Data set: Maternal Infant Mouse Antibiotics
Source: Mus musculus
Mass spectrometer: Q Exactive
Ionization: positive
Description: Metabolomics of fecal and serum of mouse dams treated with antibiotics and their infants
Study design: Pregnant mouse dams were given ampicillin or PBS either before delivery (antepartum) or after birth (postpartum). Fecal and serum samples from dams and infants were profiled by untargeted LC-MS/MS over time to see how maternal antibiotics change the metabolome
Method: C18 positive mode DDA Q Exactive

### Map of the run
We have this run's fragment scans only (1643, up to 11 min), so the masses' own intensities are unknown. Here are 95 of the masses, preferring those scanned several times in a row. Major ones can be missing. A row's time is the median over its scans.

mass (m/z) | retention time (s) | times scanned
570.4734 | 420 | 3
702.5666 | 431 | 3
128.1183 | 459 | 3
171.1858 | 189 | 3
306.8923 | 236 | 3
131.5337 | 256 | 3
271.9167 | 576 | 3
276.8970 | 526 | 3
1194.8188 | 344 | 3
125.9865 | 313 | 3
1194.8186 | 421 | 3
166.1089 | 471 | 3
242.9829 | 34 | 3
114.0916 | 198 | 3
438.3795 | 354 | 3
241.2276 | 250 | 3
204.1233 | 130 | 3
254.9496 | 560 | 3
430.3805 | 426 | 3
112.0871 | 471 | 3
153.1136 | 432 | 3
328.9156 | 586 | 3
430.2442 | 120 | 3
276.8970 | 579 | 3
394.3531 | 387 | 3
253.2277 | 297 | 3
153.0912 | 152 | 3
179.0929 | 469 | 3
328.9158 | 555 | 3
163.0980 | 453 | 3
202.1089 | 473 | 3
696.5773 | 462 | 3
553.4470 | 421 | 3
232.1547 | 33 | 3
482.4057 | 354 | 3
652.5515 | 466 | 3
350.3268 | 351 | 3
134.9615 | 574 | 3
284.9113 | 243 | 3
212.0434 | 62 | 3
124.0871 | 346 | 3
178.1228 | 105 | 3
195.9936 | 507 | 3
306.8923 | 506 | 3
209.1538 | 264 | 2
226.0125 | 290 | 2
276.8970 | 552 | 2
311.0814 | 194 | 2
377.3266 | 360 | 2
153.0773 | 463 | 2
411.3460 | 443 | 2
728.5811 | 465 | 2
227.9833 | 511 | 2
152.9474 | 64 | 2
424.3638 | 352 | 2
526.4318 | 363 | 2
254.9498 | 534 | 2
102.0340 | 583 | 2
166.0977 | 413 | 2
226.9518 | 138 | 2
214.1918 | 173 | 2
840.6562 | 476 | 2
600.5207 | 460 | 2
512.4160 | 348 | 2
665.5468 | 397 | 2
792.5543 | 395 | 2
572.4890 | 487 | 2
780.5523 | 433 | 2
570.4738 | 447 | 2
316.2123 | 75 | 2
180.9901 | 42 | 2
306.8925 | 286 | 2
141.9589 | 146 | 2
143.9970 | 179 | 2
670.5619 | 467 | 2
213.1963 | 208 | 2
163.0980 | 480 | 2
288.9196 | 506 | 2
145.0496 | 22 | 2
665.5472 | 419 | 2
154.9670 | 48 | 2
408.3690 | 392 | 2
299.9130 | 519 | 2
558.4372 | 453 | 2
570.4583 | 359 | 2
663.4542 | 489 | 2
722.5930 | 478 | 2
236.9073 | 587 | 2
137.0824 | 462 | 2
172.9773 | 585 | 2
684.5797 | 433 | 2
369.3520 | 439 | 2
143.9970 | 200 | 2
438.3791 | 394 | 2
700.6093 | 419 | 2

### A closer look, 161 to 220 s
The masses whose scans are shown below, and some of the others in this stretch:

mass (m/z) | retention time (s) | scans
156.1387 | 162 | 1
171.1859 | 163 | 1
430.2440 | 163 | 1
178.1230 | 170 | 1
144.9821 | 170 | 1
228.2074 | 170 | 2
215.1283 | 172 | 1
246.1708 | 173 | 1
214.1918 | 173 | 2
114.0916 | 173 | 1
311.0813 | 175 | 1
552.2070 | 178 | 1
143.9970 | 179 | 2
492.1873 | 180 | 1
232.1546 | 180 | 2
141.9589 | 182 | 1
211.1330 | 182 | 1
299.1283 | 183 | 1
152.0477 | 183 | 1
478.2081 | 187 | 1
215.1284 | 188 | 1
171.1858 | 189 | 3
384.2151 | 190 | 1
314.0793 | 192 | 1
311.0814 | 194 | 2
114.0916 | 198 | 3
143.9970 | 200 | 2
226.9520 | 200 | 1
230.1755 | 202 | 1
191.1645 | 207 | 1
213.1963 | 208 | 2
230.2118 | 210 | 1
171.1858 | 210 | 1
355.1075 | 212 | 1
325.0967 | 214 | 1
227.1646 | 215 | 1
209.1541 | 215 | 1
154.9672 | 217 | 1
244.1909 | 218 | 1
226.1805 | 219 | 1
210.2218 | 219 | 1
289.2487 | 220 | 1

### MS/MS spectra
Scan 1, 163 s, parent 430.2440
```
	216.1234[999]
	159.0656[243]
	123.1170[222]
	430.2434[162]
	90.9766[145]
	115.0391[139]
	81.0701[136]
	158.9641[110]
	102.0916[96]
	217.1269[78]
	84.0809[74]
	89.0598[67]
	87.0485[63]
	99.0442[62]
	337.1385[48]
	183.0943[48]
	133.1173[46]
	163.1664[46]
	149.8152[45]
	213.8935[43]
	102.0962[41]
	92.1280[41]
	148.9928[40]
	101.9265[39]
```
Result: Peaks explained: 216.1234 C10H18NO4+, 159.0656 C7H11O4+, 123.1170 C9H15+, 115.0391 C5H7O3+, 102.0916 C5H12NO+, 81.0701 C6H9+. Likely formula C21H35NO8 ([M+H]+, ion C21H36NO8+).
Chance of each structure for C21H35NO8 [M+H]+:
- COC(=O)CCC(=O)OCCN1C(C)(C)CC(OC(=O)CCC(=O)OC)CC1(C)C 0.56
- not listed 0.44

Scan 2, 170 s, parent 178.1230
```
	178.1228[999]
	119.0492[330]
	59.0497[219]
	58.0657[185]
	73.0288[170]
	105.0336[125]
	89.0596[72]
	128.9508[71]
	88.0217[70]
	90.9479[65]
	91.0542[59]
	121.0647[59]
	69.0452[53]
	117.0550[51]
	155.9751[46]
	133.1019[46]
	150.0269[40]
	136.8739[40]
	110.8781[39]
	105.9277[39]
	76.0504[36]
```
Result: Composition C11H16NO+; not identified further.
Chance of each structure for C11H16NO [M]+:
- trimethyl(phenacyl)azanium, C[N+](C)(C)CC(=O)c1ccccc1 0.32
- not listed 0.68

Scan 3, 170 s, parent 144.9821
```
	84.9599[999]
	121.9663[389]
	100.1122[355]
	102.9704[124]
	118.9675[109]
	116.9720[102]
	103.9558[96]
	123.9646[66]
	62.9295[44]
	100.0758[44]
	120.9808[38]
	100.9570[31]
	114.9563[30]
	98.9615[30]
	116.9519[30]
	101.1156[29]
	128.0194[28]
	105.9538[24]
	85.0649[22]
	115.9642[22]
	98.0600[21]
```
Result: Reads as inorganic or metal-containing ion.

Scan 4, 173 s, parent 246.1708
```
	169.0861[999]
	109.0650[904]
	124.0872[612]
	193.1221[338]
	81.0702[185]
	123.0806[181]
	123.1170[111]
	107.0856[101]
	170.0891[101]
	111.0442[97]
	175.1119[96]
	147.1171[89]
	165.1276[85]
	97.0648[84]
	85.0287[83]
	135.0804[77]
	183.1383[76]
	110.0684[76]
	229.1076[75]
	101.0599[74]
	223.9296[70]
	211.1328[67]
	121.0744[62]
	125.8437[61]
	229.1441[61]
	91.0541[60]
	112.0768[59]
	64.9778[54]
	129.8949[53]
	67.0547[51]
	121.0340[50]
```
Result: Likely formula C12H20O4 ([M+NH4]+, ion C12H24NO4+).

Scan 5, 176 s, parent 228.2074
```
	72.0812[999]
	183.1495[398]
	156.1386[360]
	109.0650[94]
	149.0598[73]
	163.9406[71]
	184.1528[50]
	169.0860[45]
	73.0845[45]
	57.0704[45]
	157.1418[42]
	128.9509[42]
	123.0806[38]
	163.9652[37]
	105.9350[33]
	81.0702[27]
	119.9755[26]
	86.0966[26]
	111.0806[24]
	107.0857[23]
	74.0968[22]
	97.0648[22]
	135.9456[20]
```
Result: Composition C12H26N3O+; not identified further.

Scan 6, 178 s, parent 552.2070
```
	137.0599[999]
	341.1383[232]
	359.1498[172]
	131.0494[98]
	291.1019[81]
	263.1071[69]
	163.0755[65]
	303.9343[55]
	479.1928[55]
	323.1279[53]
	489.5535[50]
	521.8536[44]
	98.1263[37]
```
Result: Likely formula C26H30O12 ([M+NH4]+, ion C26H34NO12+). Likely class: Lignan glycosides.

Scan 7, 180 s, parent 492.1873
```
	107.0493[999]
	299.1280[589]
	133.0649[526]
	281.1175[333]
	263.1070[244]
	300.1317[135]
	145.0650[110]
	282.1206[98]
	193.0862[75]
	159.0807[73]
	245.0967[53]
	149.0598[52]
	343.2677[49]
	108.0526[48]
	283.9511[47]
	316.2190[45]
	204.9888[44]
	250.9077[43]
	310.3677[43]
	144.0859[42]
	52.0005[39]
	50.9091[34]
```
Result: Assigned ions: 299.1280 C18H19O4+, 281.1175 C18H17O3+, 133.0649 C9H9O+, 107.0493 C7H7O+. Tentatively Enterolactone 3''-glucuronide, O=C1OCC(Cc2cccc(OC3OC(C(=O)O)C(O)C(O)C3O)c2)C1Cc1cccc(O)c1 or a related isomer (C24H26O10, [M+NH4]+). Likely class: Lignan glycosides.
Chance of each structure for C24H26O10 [M+NH4]+:
- Enterolactone 3''-glucuronide, O=C1OCC(Cc2cccc(OC3OC(C(=O)O)C(O)C(O)C3O)c2)C1Cc1cccc(O)c1 0.26
- Enterolactone 3'-glucuronide, O=C1OCC(Cc2cccc(O)c2)C1Cc1cccc(OC2OC(C(=O)O)C(O)C(O)C2O)c1 0.24
- not listed 0.50

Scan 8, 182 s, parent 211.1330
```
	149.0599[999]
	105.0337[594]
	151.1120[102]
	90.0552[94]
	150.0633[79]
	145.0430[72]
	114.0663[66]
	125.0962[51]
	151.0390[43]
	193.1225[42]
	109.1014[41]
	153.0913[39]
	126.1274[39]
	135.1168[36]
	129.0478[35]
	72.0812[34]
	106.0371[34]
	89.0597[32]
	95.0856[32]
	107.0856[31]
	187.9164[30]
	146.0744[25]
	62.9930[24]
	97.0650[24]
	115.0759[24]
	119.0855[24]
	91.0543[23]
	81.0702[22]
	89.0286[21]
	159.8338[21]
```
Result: Peaks explained: 193.1225 C12H17O2+, 151.1120 C10H15O+, 149.0599 C9H9O2+, 125.0962 C8H13O+, 109.1014 C8H13+, 105.0337 C7H5O+. Likely formula C12H18O3 ([M+H]+, ion C12H19O3+).

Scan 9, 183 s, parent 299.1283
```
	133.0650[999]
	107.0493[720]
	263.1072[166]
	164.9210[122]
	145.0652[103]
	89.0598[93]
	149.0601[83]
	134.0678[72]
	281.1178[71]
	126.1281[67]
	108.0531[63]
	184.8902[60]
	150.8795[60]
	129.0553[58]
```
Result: Level 3: C18H18O4 | [M+H]+ | Enterolactone or isomer | O=C1OCC(Cc2cccc(O)c2)C1Cc1cccc(O)c1

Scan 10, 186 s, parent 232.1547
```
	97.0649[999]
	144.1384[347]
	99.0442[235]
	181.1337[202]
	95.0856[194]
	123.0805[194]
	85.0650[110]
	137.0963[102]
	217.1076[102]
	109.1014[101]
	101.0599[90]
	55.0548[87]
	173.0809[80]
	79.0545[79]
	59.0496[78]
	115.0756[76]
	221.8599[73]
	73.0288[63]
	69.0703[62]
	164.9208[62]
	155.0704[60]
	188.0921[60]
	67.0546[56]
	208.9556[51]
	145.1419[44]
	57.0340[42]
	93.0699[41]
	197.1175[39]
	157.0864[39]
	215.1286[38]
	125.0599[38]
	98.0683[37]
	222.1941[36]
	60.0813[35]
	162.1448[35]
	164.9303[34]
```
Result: Fragments: 137.0963 C9H13O+, 123.0805 C8H11O+, 99.0442 C5H7O2+, 97.0649 C6H9O+, 95.0856 C7H11+, 85.0650 C5H9O+. Composition C11H22NO4+; not identified further.

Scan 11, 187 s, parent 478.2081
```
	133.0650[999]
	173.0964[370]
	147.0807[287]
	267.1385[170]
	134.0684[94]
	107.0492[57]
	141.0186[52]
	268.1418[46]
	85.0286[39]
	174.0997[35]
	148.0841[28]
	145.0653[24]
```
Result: Assigned ions: 173.0964 C12H13O+, 133.0650 C9H9O+. Likely formula C24H28O9 ([M+NH4]+, ion C24H32NO9+).

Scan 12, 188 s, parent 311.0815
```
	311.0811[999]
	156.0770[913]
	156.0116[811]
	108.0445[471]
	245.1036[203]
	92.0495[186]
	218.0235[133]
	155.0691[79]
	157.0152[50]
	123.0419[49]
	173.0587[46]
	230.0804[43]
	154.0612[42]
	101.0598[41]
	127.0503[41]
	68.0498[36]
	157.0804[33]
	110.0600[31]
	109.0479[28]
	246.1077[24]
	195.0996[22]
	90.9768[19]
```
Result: Putatively Sulfadimethoxine (C12H14N4O4S, [M+H]+): COc1cc(NS(=O)(=O)c2ccc(N)cc2)nc(OC)n1 Ambiguous: Sulfadoxine (COc1ncnc(NS(=O)(=O)c2ccc(N)cc2)c1OC) fits too.

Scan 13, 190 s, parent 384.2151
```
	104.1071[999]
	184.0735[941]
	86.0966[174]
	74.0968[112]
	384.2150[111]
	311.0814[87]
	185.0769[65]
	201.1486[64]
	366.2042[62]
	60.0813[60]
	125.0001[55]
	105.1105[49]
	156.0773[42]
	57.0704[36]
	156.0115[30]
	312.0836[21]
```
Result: Assigned ions: 366.2042 C16H33NO6P+, 201.1486 C11H21O3+, 184.0735 C5H15NO4P+, 104.1071 C5H14NO+, 86.0966 C5H12N+, 74.0968 C4H12N+. A weak lead: LPC 8:0, C16H34NO7P, [M+H]+.

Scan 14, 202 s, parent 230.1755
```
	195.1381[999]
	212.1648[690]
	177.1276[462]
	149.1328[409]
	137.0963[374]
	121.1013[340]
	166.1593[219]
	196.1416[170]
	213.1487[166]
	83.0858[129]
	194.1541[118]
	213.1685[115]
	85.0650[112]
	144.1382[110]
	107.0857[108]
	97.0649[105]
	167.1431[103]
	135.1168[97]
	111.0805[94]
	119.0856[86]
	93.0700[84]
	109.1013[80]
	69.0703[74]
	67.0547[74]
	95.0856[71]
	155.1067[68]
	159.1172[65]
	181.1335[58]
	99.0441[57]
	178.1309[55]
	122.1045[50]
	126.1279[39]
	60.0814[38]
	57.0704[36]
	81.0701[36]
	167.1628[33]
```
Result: Assigned ions: 212.1648 C12H22NO2+, 195.1381 C12H19O2+, 177.1276 C12H17O+. Composition C12H24NO3+; not identified further.

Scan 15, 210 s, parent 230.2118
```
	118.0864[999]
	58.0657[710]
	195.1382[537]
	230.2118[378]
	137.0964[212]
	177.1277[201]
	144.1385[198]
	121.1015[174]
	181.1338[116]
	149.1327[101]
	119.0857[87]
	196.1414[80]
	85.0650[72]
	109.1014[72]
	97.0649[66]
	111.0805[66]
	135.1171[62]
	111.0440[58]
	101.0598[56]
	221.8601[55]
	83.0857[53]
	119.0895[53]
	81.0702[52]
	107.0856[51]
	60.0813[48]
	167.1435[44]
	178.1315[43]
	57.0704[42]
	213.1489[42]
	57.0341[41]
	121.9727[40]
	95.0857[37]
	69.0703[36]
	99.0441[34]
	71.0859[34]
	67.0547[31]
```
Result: Tentative composition C13H28NO2+.

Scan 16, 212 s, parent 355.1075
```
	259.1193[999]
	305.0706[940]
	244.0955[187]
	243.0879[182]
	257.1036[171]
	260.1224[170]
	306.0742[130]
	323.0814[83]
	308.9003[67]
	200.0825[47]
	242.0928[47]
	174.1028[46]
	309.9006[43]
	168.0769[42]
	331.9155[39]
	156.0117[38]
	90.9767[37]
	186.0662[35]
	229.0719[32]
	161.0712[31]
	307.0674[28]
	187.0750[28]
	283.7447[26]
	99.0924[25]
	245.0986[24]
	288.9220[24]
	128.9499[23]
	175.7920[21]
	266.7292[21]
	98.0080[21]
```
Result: Likely formula C14H18N4O5S ([M+H]+, ion C14H19N4O5S+).

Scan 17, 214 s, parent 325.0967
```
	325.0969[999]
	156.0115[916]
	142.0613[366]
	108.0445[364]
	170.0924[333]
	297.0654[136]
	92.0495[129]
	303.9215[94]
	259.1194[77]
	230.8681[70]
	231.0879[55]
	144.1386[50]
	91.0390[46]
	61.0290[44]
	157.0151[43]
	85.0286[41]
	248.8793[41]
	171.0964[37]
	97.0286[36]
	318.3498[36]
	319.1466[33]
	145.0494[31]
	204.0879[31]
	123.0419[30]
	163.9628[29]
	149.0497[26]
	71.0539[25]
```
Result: Likely formula C13H16N4O4S ([M+H]+, ion C13H17N4O4S+). Likely class: Benzene and substituted derivatives.
Chance of each structure for C13H16N4O4S [M+H]+:
- CCOc1nc(NS(=O)(=O)c2ccc(N)cc2)cc(OC)n1 (in silico) 0.09
- CCOc1cc(NS(=O)(=O)c2ccc(N)cc2)nc(OC)n1 (in silico) 0.05
- CCOc1cc(OC)nc(NS(=O)(=O)c2ccc(N)cc2)n1 (in silico) 0.03
- not listed 0.83

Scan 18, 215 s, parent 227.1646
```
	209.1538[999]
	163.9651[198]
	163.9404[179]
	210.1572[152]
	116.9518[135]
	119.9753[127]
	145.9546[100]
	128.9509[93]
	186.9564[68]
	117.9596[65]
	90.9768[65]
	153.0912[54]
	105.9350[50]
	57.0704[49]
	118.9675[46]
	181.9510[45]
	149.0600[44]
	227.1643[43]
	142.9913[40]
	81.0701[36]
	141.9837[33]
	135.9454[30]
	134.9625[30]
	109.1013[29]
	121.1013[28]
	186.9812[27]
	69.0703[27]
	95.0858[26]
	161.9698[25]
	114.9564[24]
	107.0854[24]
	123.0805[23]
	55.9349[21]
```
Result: Likely formula C13H22O3 ([M+H]+, ion C13H23O3+).

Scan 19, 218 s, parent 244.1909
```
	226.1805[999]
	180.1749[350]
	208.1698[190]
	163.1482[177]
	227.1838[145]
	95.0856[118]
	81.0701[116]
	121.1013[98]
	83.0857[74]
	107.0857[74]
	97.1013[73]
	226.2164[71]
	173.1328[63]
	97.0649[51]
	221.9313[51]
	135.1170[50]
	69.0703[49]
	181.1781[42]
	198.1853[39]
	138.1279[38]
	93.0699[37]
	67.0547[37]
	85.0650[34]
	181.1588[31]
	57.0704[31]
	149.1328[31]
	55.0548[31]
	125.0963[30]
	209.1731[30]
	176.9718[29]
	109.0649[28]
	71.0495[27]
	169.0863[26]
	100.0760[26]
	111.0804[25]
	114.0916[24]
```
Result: Likely formula C13H25NO3 ([M+H]+, ion C13H26NO3+).
Chance of each structure for C13H25NO3 [M+H]+:
- 13-amino-13-oxotridecanoic acid, NC(=O)CCCCCCCCCCCC(=O)O (in silico) 0.21
- not listed 0.79

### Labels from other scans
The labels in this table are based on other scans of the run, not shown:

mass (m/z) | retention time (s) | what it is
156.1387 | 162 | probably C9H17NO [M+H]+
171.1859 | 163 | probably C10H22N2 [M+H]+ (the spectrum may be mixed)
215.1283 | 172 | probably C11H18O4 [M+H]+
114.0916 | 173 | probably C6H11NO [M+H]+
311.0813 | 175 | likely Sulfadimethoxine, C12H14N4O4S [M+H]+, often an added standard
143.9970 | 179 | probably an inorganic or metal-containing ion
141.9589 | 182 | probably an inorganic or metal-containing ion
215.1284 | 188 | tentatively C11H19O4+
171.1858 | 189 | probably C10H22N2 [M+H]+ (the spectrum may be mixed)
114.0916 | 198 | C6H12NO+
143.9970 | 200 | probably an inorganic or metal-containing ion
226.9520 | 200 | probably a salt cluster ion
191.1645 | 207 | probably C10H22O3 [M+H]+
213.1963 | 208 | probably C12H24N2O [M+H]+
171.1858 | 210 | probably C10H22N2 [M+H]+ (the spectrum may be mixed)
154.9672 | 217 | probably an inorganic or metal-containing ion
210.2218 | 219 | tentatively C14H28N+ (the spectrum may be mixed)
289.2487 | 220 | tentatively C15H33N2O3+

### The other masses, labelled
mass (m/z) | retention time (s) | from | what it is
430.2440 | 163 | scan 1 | probably C21H35NO8 [M+H]+
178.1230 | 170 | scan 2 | C11H16NO+
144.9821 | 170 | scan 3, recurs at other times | probably an inorganic or metal-containing ion (perhaps background, or a peak's tail)
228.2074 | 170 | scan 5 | C12H26N3O+
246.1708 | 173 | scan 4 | probably C12H20O4 [M+NH4]+
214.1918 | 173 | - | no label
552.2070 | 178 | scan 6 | probably C26H30O12 [M+NH4]+
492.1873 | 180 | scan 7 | tentatively Enterolactone 3''-glucuronide or an isomer, C24H26O10 [M+NH4]+
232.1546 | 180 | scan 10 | C11H22NO4+
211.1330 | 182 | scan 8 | probably C12H18O3 [M+H]+
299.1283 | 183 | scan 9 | tentatively Enterolactone or an isomer, C18H18O4 [M+H]+
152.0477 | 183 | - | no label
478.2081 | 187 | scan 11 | probably C24H28O9 [M+NH4]+
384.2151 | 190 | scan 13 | tentatively LPC 8:0, C16H34NO7P [M+H]+
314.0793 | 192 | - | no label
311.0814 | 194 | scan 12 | putatively Sulfadimethoxine or an isomer, C12H14N4O4S [M+H]+, often an added standard
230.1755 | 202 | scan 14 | C12H24NO3+
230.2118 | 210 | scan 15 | tentatively C13H28NO2+
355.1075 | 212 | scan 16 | probably C14H18N4O5S [M+H]+
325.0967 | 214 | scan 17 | probably C13H16N4O4S [M+H]+
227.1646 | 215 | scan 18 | probably C13H22O3 [M+H]+
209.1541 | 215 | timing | probably [M+H-H2O]+ of the molecule that gives 227.1646 (C13H22O3)
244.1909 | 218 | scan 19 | probably C13H25NO3 [M+H]+
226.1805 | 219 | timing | probably [M+H-H2O]+ of the molecule that gives 244.1909 (C13H25NO3)

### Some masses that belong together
- At 215 s, 2 masses probably come from one molecule, C13H22O3: 227.1646 [M+H]+ and 209.1541 [M+H-H2O]+.
- At 218 s, 2 masses probably come from one molecule, C13H25NO3: 244.1909 [M+H]+ and 226.1805 [M+H-H2O]+.